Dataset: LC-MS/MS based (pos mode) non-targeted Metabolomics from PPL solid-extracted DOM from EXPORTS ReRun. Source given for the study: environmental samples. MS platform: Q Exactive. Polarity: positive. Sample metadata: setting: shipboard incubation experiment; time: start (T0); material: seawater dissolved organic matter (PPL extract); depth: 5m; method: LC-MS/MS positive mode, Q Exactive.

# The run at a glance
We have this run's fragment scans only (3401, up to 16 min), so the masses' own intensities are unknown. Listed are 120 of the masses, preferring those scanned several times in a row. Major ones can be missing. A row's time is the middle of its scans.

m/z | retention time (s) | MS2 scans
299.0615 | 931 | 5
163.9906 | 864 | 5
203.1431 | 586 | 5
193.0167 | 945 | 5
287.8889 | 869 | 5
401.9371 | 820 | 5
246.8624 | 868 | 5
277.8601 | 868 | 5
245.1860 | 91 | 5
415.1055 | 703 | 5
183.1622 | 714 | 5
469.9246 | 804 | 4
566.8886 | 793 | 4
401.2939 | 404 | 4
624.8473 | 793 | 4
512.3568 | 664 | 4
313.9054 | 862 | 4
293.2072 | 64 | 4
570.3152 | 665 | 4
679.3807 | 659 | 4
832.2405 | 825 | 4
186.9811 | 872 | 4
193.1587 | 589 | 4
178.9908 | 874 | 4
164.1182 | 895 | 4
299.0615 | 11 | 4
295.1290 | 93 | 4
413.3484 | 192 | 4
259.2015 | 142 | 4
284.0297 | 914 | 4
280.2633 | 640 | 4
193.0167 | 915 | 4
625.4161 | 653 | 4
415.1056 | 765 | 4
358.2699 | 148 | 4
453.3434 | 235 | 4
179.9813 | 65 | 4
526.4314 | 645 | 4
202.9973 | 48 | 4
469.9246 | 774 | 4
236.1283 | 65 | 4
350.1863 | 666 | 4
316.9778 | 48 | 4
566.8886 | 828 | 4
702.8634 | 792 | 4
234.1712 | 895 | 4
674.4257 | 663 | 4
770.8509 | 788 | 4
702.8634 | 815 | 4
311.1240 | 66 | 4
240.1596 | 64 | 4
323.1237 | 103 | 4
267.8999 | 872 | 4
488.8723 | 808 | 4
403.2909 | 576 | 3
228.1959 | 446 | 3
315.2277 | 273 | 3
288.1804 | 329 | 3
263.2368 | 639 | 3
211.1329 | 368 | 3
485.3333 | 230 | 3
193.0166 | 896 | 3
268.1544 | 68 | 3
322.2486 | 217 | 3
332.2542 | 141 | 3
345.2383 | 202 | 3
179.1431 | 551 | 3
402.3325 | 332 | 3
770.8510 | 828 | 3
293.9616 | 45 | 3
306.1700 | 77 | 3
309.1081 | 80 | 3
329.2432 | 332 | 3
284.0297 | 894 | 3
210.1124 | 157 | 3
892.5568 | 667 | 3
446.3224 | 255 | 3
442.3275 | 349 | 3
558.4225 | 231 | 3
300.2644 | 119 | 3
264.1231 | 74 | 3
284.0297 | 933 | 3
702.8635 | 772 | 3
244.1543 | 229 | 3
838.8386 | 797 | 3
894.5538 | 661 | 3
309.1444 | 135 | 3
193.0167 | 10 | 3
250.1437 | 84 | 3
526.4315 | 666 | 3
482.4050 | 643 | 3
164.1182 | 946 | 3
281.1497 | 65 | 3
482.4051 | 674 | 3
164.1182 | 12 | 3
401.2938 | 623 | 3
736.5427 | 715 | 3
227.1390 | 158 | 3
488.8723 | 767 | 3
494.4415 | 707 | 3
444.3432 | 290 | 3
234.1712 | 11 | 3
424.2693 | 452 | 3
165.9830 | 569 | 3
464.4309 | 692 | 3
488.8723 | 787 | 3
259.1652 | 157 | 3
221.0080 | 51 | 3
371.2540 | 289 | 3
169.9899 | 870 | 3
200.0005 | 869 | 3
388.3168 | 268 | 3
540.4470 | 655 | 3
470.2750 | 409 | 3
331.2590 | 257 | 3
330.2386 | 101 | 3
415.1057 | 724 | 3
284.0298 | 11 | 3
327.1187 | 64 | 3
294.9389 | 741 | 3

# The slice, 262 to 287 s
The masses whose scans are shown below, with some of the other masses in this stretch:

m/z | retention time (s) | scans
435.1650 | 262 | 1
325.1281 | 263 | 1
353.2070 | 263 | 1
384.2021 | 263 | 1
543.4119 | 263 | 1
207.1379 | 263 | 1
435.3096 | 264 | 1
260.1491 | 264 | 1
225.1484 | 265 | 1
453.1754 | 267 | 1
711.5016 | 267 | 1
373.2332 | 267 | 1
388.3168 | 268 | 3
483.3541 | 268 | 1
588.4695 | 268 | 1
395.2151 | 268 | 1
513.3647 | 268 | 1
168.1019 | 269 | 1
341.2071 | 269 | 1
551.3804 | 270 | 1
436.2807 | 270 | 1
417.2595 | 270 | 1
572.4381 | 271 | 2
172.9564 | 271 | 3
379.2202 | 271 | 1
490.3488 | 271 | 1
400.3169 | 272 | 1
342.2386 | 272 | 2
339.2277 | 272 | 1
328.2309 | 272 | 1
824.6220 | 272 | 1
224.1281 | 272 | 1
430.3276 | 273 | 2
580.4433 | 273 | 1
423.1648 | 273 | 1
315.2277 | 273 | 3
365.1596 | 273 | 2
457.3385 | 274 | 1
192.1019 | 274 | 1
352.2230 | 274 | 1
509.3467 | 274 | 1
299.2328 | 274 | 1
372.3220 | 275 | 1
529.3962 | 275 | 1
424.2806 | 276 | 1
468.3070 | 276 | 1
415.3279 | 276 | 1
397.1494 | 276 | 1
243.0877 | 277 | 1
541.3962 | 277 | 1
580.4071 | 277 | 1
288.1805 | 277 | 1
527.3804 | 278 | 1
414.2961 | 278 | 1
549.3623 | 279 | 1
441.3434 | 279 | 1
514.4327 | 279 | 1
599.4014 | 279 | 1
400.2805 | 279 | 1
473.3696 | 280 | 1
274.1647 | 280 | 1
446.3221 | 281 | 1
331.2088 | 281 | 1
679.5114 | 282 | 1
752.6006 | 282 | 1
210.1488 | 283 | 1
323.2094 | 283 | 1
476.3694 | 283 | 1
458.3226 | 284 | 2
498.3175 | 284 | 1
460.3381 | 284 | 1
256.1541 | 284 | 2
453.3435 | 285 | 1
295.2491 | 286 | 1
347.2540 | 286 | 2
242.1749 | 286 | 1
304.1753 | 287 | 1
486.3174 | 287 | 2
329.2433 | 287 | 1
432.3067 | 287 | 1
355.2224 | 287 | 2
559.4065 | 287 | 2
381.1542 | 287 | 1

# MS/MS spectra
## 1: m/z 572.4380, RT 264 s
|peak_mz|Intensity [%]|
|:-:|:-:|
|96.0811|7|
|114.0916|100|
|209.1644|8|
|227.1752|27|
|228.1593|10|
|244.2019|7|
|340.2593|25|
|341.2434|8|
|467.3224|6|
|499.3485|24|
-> Tentative composition C29H58N5O6+. This ion alone may not settle the call. Confidence 0.59.
Annotated peaks:
- 96.0811 = C6H10N+
- 114.0916 = C6H12NO+
- 227.1752 = C12H23N2O2+
- 228.1593 = C12H22NO3+
- 244.2019 = C12H26N3O2+
- 340.2593 = C18H34N3O3+

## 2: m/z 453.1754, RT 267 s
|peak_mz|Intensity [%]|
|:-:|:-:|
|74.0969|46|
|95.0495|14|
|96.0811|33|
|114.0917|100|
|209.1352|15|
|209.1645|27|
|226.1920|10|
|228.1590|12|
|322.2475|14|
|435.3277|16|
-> Tentative composition C22H29O10+. A better scan would help confirm this. Some main peaks are unassigned, so the spectrum may be mixed.

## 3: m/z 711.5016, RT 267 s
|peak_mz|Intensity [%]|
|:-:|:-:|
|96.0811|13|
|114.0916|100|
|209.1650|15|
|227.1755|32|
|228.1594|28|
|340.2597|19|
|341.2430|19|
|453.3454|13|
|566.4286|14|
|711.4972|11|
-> Tentative composition C36H67N6O8+. Confidence 0.60.
Annotated peaks:
- 96.0811 = C6H10N+
- 114.0916 = C6H12NO+
- 209.1650 = C12H21N2O+
- 227.1755 = C12H23N2O2+
- 228.1594 = C12H22NO3+
- 340.2597 = C18H34N3O3+
- 341.2430 = C16H31N5O3+•
- 453.3454 = C24H45N4O4+
- 566.4286 = C30H56N5O5+
- 711.4972 = C36H67N6O8+ (precursor)
Ranked candidates for C36H66N6O8 [M+H]+:
- 0.10 NC(=O)CCCCCNC(=O)CCCCCNC(=O)CCCCCNC(=O)CCCCCNC(=O)CCCCCNC(=O)CCCCC(=O)O (in silico)
- 0.90 something else

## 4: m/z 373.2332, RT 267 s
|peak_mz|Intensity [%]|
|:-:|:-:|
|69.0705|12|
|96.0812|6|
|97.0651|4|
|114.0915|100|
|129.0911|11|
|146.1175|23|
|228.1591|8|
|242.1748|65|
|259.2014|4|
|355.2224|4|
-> Ion C18H33N2O6+, likely [M+H]+ of C18H32N2O6; structure open. Confidence 1.00.
Annotated peaks:
- 69.0705 = C5H9+
- 96.0812 = C6H10N+
- 97.0651 = C6H9O+
- 114.0915 = C6H12NO+
- 129.0911 = C7H13O2+
- 146.1175 = C7H16NO2+
- 228.1591 = C12H22NO3+
- 242.1748 = C13H24NO3+
- 259.2014 = C13H27N2O3+
Ranked candidates for C18H32N2O6 [M+H]+:
- 0.18 COC(=O)CCCCCNC(=O)CCCCCNC(=O)CCCC(=O)O (in silico)
- 0.82 something else

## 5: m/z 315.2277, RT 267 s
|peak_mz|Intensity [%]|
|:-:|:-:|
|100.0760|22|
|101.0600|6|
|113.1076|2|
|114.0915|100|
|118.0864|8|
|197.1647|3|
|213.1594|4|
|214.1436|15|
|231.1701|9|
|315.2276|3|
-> Ion C16H31N2O4+, likely [M+H]+ of C16H30N2O4; structure open. Confidence 0.99. Likely class: Fatty Acyls.
Annotated peaks:
- 100.0760 = C5H10NO+
- 101.0600 = C5H9O2+
- 114.0915 = C6H12NO+
- 118.0864 = C5H12NO2+
- 214.1436 = C11H20NO3+
- 231.1701 = C11H23N2O3+ (loss of C5H8O)
- 315.2276 = C16H31N2O4+ (precursor)

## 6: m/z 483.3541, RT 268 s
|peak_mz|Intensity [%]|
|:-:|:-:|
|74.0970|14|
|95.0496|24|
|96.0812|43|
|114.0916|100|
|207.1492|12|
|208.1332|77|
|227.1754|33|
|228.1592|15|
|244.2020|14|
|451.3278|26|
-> Ion C25H47N4O5+, likely [M+H]+ of C25H46N4O5; structure open. Confidence 0.87.
Annotated peaks:
- 74.0970 = C4H12N+
- 95.0496 = C6H7O+
- 96.0812 = C6H10N+
- 114.0916 = C6H12NO+
- 207.1492 = C12H19N2O+
- 208.1332 = C12H18NO2+
- 227.1754 = C12H23N2O2+
- 228.1592 = C12H22NO3+
- 244.2020 = C12H26N3O2+
- 451.3278 = C24H43N4O4+ (loss of CH4O)

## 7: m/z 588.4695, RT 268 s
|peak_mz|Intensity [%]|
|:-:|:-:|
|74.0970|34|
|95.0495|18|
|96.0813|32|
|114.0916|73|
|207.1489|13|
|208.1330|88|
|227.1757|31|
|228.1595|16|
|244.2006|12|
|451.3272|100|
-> Small ions: 114.0916 C6H12NO+, 96.0813 C6H10N+, 95.0495 C6H7O+, 74.0970 C4H12N+.

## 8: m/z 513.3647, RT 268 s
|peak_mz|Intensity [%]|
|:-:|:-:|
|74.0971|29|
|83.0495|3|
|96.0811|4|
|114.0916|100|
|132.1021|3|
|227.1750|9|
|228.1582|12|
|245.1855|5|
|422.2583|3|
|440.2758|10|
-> Ion C26H49N4O6+, likely [M+H]+ of C26H48N4O6; structure open. Confidence 0.73. Likely class: Fatty Acyls.
Annotated peaks:
- 74.0971 = C4H12N+
- 114.0916 = C6H12NO+
- 440.2758 = C22H38N3O6+ (loss of C4H11N)
Ranked candidates for C26H48N4O6 [M+H]+:
- 0.07 CCCCNC(=O)CCC(=O)NCCCCCC(=O)NCCCCCC(=O)NCCCCCC(=O)O (in silico)
- 0.05 CC(=O)NCCCCCC(=O)NCCCCCC(=O)NCCCCCC(=O)NCCCCCC(=O)O
- 0.88 something else

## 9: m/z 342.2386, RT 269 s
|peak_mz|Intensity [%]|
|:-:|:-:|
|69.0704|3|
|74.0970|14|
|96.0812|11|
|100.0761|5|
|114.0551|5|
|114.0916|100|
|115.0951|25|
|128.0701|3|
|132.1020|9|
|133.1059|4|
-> Ion C17H32N3O4+, likely [M+H]+ of C17H31N3O4; structure open. Confidence 0.84.
Annotated peaks:
- 74.0970 = C4H12N+
- 96.0812 = C6H10N+
- 100.0761 = C5H10NO+
- 114.0551 = C5H8NO2+
- 114.0916 = C6H12NO+
- 132.1020 = C6H14NO2+

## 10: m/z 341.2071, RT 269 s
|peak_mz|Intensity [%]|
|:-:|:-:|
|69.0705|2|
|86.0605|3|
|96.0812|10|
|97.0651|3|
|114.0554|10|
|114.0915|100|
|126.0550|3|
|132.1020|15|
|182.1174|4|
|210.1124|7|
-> Ion C17H29N2O5+, likely [M+H]+ of C17H28N2O5; structure open. Confidence 0.88.
Annotated peaks:
- 96.0812 = C6H10N+
- 114.0554 = C5H8NO2+
- 114.0915 = C6H12NO+
- 132.1020 = C6H14NO2+
- 182.1174 = C10H16NO2+
- 210.1124 = C11H16NO3+
Ranked candidates for C17H28N2O5 [M+H]+:
- 0.14 CC1CC(=O)N(CCCCCC(=O)NCCCCCC(=O)O)C1=O (in silico)
- 0.86 something else

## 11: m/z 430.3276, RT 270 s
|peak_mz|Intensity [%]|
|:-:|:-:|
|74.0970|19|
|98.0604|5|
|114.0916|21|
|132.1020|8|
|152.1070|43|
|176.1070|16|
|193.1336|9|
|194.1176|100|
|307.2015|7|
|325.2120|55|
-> Ranked ion formulas (unconfirmed): C22H44N3O5+ 0.80. Top candidate: [M+H]+ of C22H43N3O5. If C22H44N3O5+: assigned ions: 194.1176 C11H16NO2+, 193.1336 C11H17N2O+, 176.1070 C11H14NO+, 152.1070 C9H14NO+, 132.1020 C6H14NO2+, 114.0916 C6H12NO+, 98.0604 C5H8NO+, 74.0970 C4H12N+.

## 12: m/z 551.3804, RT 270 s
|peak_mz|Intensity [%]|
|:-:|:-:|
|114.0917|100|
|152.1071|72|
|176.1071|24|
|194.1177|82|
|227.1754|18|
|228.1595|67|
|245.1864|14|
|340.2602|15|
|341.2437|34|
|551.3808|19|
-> Ranked ion formulas (unconfirmed): C29H51N4O6+ 0.64. Top candidate: [M+H]+ of C29H50N4O6. If C29H51N4O6+: fragment formulas: 341.2437 C18H33N2O4+, 340.2602 C18H34N3O3+, 245.1864 C12H25N2O3+, 228.1595 C12H22NO3+, 227.1754 C12H23N2O2+, 194.1177 C11H16NO2+, 176.1071 C11H14NO+, 152.1071 C9H14NO+, 114.0917 C6H12NO+.

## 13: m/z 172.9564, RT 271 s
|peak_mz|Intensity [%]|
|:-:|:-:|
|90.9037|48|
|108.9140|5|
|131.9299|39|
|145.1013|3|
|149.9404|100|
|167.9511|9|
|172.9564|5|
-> Reads as inorganic or metal-containing ion. Confidence 0.80.

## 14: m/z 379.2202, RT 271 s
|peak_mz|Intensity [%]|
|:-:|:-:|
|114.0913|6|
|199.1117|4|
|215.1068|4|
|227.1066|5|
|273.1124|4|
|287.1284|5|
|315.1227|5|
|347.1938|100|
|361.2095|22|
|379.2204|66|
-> Precursor loses H2O to 361.2095, CH4O to 347.1938. Small ions: 114.0913 C6H12NO+.

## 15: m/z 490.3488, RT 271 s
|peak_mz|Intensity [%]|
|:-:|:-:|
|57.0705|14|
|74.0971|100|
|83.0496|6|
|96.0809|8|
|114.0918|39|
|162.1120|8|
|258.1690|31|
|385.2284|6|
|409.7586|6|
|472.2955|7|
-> Small ions: 114.0918 C6H12NO+, 96.0809 C6H10N+, 83.0496 C5H7O+, 74.0971 C4H12N+, 57.0705 C4H9+.

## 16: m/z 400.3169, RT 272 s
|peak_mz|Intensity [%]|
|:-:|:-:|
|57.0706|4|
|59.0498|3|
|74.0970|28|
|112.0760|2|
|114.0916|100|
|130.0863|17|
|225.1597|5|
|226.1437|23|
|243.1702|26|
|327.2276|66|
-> Tentative composition C21H42N3O4+. Confidence 0.55.
Annotated peaks:
- 74.0970 = C4H12N+
- 114.0916 = C6H12NO+
- 130.0863 = C6H12NO2+
- 225.1597 = C12H21N2O2+
- 226.1437 = C12H20NO3+
- 243.1702 = C12H23N2O3+

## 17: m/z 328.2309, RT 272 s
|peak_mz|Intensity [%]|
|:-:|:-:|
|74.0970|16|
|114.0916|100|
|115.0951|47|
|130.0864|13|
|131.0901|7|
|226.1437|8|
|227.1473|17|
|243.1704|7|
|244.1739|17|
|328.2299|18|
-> Small ions: 130.0864 C6H12NO2+, 114.0916 C6H12NO+, 74.0970 C4H12N+.

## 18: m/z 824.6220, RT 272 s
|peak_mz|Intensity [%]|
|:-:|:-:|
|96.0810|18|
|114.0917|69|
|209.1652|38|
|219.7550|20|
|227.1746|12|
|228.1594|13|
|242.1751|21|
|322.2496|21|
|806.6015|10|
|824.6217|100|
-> Tentative composition C43H82N7O8+. Confidence 0.55.
Annotated peaks:
- 96.0810 = C6H10N+
- 114.0917 = C6H12NO+
- 209.1652 = C12H21N2O+
- 228.1594 = C12H22NO3+
- 242.1751 = C13H24NO3+
- 322.2496 = C18H32N3O2+
- 824.6217 = C43H82N7O8+ (precursor)
Ranked candidates for C43H81N7O8 [M+H]+:
- 0.10 COC(=O)CCCCCNC(=O)CCCCCNC(=O)CCCCCNC(=O)CCCCCNC(=O)CCCCCNC(=O)CCCCCNC(=O)CCCCCN (in silico)
- 0.90 something else

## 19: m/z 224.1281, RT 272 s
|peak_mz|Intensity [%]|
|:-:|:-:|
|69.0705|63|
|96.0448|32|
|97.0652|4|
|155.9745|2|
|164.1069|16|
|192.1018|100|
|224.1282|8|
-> Composition C12H18NO3+; not identified further. Confidence 0.99.
Annotated peaks:
- 69.0705 = C5H9+
- 96.0448 = C5H6NO+
- 97.0652 = C6H9O+
- 164.1069 = C10H14NO+ (loss of C2H4O2)
- 192.1018 = C11H14NO2+ (loss of CH4O)
- 224.1282 = C12H18NO3+ (precursor)

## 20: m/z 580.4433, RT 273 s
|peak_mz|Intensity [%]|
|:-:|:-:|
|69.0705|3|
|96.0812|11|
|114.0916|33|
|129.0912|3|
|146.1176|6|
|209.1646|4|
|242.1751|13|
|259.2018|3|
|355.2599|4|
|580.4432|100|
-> Small ions: 146.1176 C7H16NO2+, 129.0912 C7H13O2+, 114.0916 C6H12NO+, 96.0812 C6H10N+, 69.0705 C5H9+.

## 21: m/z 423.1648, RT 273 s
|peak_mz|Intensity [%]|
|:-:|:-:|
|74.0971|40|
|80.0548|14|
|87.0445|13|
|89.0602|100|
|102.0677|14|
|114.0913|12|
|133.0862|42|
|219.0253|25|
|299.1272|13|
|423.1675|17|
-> Tentative composition C21H27O9+. Confidence 0.65.
Annotated peaks:
- 87.0445 = C4H7O2+
- 89.0602 = C4H9O2+
- 133.0862 = C6H13O3+
- 423.1675 = C21H27O9+ (precursor)

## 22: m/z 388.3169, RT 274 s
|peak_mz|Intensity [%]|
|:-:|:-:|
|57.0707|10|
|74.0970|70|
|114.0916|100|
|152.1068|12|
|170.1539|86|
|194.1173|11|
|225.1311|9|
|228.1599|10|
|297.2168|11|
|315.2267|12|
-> Tentative composition C20H42N3O4+. Confidence 0.53.
Annotated peaks:
- 57.0707 = C4H9+
- 74.0970 = C4H12N+
- 114.0916 = C6H12NO+
- 152.1068 = C9H14NO+
- 170.1539 = C10H20NO+
- 194.1173 = C11H16NO2+
- 228.1599 = C12H22NO3+

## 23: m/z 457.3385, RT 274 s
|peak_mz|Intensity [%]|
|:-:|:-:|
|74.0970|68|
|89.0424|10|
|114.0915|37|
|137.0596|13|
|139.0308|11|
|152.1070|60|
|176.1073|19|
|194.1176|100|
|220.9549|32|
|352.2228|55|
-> Small ions: 152.1070 C9H14NO+, 114.0915 C6H12NO+, 74.0970 C4H12N+. Ranked ion formulas (unconfirmed): C23H45N4O5+ 0.16.

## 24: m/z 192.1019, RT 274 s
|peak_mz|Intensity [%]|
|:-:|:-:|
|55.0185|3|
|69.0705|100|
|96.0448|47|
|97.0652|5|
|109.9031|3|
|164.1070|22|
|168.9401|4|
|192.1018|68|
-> Composition C11H14NO2+; not identified further. Confidence 0.99.
Annotated peaks:
- 69.0705 = C5H9+
- 96.0448 = C5H6NO+ (loss of C6H8O)
- 97.0652 = C6H9O+ (loss of C5H5NO)
- 164.1070 = C10H14NO+ (loss of CO)
- 192.1018 = C11H14NO2+ (precursor)

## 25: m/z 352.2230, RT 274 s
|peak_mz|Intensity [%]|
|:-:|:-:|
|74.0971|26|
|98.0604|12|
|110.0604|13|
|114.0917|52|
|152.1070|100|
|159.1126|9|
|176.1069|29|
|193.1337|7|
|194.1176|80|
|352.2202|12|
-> Tentative composition C18H30N3O4+. Confidence 0.77.
Annotated peaks:
- 74.0971 = C4H12N+
- 98.0604 = C5H8NO+
- 110.0604 = C6H8NO+
- 114.0917 = C6H12NO+
- 152.1070 = C9H14NO+
- 159.1126 = C7H15N2O2+
- 176.1069 = C11H14NO+
- 193.1337 = C11H17N2O+
- 194.1176 = C11H16NO2+
- 352.2202 = C18H30N3O4+ (precursor)

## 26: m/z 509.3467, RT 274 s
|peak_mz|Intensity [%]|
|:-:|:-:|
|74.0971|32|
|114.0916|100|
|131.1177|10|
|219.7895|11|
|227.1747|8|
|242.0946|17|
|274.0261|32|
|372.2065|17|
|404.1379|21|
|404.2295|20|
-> Small ions: 131.1177 C6H15N2O+, 114.0916 C6H12NO+, 74.0971 C4H12N+.

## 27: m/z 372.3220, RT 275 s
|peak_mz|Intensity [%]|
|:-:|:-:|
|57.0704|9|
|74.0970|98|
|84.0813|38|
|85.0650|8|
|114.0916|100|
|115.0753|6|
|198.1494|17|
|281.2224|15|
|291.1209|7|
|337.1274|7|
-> Ranked ion formulas (unconfirmed): C20H42N3O3+ 0.65. Top candidate: [M+H]+ of C20H41N3O3. If C20H42N3O3+: assigned product ions: 198.1494 C11H20NO2+, 115.0753 C6H11O2+, 114.0916 C6H12NO+, 85.0650 C5H9O+, 84.0813 C5H10N+, 74.0970 C4H12N+, 57.0704 C4H9+.

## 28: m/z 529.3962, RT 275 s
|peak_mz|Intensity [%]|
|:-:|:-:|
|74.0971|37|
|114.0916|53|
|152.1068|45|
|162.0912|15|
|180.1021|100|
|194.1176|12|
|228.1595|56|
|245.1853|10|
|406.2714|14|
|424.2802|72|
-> Small ions: 114.0916 C6H12NO+, 74.0971 C4H12N+.

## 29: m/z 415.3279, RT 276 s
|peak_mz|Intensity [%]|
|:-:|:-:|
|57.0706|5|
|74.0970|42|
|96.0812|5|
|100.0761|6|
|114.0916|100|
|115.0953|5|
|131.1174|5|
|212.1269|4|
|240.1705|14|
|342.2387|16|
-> Small ions: 114.0916 C6H12NO+, 100.0761 C5H10NO+, 74.0970 C4H12N+. Ranked ion formulas (unconfirmed): C21H43N4O4+ 0.39.

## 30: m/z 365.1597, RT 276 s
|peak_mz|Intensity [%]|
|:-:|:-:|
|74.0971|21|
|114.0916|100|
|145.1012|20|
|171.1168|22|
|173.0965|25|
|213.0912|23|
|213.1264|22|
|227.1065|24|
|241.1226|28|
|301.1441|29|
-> Ion C19H25O7+, likely [M+H]+ of C19H24O7; structure open. Confidence 0.94.
Annotated peaks:
- 145.1012 = C11H13+
- 171.1168 = C13H15+
- 173.0965 = C12H13O+
- 213.0912 = C14H13O2+
- 227.1065 = C15H15O2+
- 241.1226 = C16H17O2+
- 301.1441 = C18H21O4+ (loss of CH2O2 + H2O)

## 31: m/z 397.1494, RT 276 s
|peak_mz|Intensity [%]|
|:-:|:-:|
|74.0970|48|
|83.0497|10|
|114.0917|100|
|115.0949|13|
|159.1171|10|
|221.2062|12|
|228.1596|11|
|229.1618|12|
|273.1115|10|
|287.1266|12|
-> Composition C19H25O9+; not identified further. A better scan would help confirm this. Some main peaks are unassigned, so the spectrum may be mixed.

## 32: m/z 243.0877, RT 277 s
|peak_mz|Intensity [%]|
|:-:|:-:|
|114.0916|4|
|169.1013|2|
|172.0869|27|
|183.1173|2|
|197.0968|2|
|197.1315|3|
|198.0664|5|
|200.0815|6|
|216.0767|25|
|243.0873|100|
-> [M+H]+ of C12H10N4O2; best candidate, uncertain: lumichrome, Cc1cc2nc3[nH]c(=O)[nH]c(=O)c3nc2cc1C. Confidence 0.67.
Annotated peaks:
- 172.0869 = C10H10N3+ (loss of C2HNO2)
- 198.0664 = C11H8N3O+ (loss of CH3NO)
- 200.0815 = C11H10N3O+ (loss of HNCO)
- 216.0767 = C11H10N3O2+ (loss of HCN)
- 243.0873 = C12H11N4O2+ (precursor)
Ranked candidates for C12H10N4O2 [M+H]+:
- 0.67 lumichrome, Cc1cc2nc3[nH]c(=O)[nH]c(=O)c3nc2cc1C
- 0.07 8,9-dimethyl-1H-pyrimido[5,4-c]cinnoline-2,4-dione, Cc1cc2nnc3c(=O)[nH]c(=O)[nH]c3c2cc1C
- 0.26 something else

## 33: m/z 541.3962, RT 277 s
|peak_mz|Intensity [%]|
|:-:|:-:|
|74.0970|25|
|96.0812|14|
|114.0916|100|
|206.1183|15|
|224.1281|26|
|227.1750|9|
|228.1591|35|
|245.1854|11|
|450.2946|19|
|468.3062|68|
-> Tentative composition C28H53N4O6+. This ion alone may not settle the call. Confidence 0.88.
Annotated peaks:
- 74.0970 = C4H12N+
- 96.0812 = C6H10N+
- 114.0916 = C6H12NO+
- 206.1183 = C12H16NO2+
- 224.1281 = C12H18NO3+

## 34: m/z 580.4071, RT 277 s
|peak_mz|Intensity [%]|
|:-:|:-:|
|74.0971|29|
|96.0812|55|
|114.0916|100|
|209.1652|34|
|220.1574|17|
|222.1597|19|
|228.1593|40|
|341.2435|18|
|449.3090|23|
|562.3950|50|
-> Small ions: 114.0916 C6H12NO+, 96.0812 C6H10N+, 74.0971 C4H12N+.

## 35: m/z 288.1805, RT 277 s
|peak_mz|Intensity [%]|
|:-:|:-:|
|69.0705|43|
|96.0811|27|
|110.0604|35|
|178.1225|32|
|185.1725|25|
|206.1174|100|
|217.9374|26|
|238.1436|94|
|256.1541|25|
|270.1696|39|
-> Ion C14H26NO5+, likely [M+H]+ of C14H25NO5; structure open. Confidence 0.94.
Annotated peaks:
- 69.0705 = C5H9+
- 96.0811 = C6H10N+
- 110.0604 = C6H8NO+
- 178.1225 = C11H16NO+
- 206.1174 = C12H16NO2+
- 238.1436 = C13H20NO3+
- 256.1541 = C13H22NO4+ (loss of CH4O)

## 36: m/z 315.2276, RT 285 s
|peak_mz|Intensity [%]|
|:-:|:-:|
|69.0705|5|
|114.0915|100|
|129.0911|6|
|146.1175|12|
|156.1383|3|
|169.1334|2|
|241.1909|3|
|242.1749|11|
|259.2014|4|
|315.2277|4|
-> Ion C16H31N2O4+, likely [M+H]+ of C16H30N2O4; structure open. Confidence 0.98.
Annotated peaks:
- 69.0705 = C5H9+
- 114.0915 = C6H12NO+
- 129.0911 = C7H13O2+
- 146.1175 = C7H16NO2+
- 242.1749 = C13H24NO3+ (loss of C3H7NO)
- 259.2014 = C13H27N2O3+ (loss of C3H4O)
- 315.2277 = C16H31N2O4+ (precursor)
Ranked candidates for C16H30N2O4 [M+H]+:
- 0.13 CCC(=O)NCCCCCC(=O)NCCCCCC(=O)OC (in silico)
- 0.87 something else

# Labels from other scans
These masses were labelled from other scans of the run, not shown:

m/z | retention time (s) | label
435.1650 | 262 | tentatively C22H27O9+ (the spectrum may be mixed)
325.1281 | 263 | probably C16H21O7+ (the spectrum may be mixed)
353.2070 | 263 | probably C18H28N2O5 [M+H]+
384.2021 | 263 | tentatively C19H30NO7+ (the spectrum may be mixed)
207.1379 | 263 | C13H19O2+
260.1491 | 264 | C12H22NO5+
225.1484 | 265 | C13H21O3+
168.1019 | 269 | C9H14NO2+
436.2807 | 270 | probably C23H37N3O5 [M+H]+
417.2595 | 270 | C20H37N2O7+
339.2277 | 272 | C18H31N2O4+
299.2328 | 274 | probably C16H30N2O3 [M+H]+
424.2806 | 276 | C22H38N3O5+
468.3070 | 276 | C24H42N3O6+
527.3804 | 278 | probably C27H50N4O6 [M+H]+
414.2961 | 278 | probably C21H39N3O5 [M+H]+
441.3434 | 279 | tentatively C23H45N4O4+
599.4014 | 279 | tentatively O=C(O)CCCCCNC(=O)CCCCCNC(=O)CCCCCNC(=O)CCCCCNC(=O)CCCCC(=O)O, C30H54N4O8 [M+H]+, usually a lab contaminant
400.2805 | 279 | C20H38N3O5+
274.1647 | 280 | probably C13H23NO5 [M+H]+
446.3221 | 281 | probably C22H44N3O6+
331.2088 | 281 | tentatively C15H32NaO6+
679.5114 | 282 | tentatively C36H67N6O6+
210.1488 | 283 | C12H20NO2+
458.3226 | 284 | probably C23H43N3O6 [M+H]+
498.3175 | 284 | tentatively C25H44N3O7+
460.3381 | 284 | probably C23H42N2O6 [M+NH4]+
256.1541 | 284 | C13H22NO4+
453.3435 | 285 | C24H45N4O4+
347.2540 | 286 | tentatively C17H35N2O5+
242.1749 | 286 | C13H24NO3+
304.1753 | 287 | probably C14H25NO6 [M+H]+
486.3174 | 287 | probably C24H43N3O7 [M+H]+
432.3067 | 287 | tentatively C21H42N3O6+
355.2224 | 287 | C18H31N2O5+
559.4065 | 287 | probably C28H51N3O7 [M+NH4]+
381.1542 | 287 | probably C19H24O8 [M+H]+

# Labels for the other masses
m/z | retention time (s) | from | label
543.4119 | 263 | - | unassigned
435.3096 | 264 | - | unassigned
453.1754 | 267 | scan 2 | tentatively C22H29O10+ (the spectrum may be mixed)
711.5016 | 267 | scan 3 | tentatively C36H67N6O8+
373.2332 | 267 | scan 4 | probably C18H32N2O6 [M+H]+
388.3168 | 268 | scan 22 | tentatively C20H42N3O4+
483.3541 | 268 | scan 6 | probably C25H46N4O5 [M+H]+
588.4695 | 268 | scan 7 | unassigned
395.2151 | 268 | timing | probably [M+Na]+ of the molecule that gives 373.2332 (C18H32N2O6)
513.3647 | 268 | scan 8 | probably C26H48N4O6 [M+H]+
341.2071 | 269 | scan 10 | probably C17H28N2O5 [M+H]+
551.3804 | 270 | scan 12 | unassigned
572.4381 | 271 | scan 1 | tentatively C29H58N5O6+
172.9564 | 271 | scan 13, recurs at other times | probably an inorganic or metal-containing ion (perhaps background, or a peak's tail)
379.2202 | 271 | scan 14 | unassigned
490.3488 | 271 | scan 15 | unassigned
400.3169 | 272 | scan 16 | tentatively C21H42N3O4+
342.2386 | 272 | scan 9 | probably C17H31N3O4 [M+H]+
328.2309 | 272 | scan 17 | unassigned
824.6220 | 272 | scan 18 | tentatively C43H82N7O8+
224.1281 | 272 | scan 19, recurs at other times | C12H18NO3+ (perhaps background, or a peak's tail)
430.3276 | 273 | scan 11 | unassigned
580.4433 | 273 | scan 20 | unassigned
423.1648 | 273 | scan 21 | tentatively C21H27O9+
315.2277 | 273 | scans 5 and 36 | probably C16H30N2O4 [M+H]+
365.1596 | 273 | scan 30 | probably C19H24O7 [M+H]+
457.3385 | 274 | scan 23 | unassigned
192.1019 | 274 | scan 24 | C11H14NO2+
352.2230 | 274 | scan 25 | tentatively C18H30N3O4+
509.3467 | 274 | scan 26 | unassigned
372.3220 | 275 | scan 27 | unassigned
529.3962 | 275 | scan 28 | unassigned
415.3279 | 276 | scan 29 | unassigned
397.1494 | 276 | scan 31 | probably C19H25O9+ (the spectrum may be mixed)
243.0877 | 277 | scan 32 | tentatively lumichrome, C12H10N4O2 [M+H]+
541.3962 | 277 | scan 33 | tentatively C28H53N4O6+
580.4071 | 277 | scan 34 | unassigned
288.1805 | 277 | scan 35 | probably C14H25NO5 [M+H]+
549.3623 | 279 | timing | probably [M+Na]+ of the molecule that gives 527.3804 (C27H50N4O6)
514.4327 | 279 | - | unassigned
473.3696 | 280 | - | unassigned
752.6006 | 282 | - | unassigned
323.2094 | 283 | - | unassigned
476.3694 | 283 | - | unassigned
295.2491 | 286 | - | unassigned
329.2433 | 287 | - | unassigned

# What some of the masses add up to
- At 267 s, 2 masses probably come from one molecule, C18H32N2O6: 373.2332 [M+H]+ and 395.2151 [M+Na]+.
- At 278 s, 2 masses probably come from one molecule, C27H50N4O6: 527.3804 [M+H]+ and 549.3623 [M+Na]+.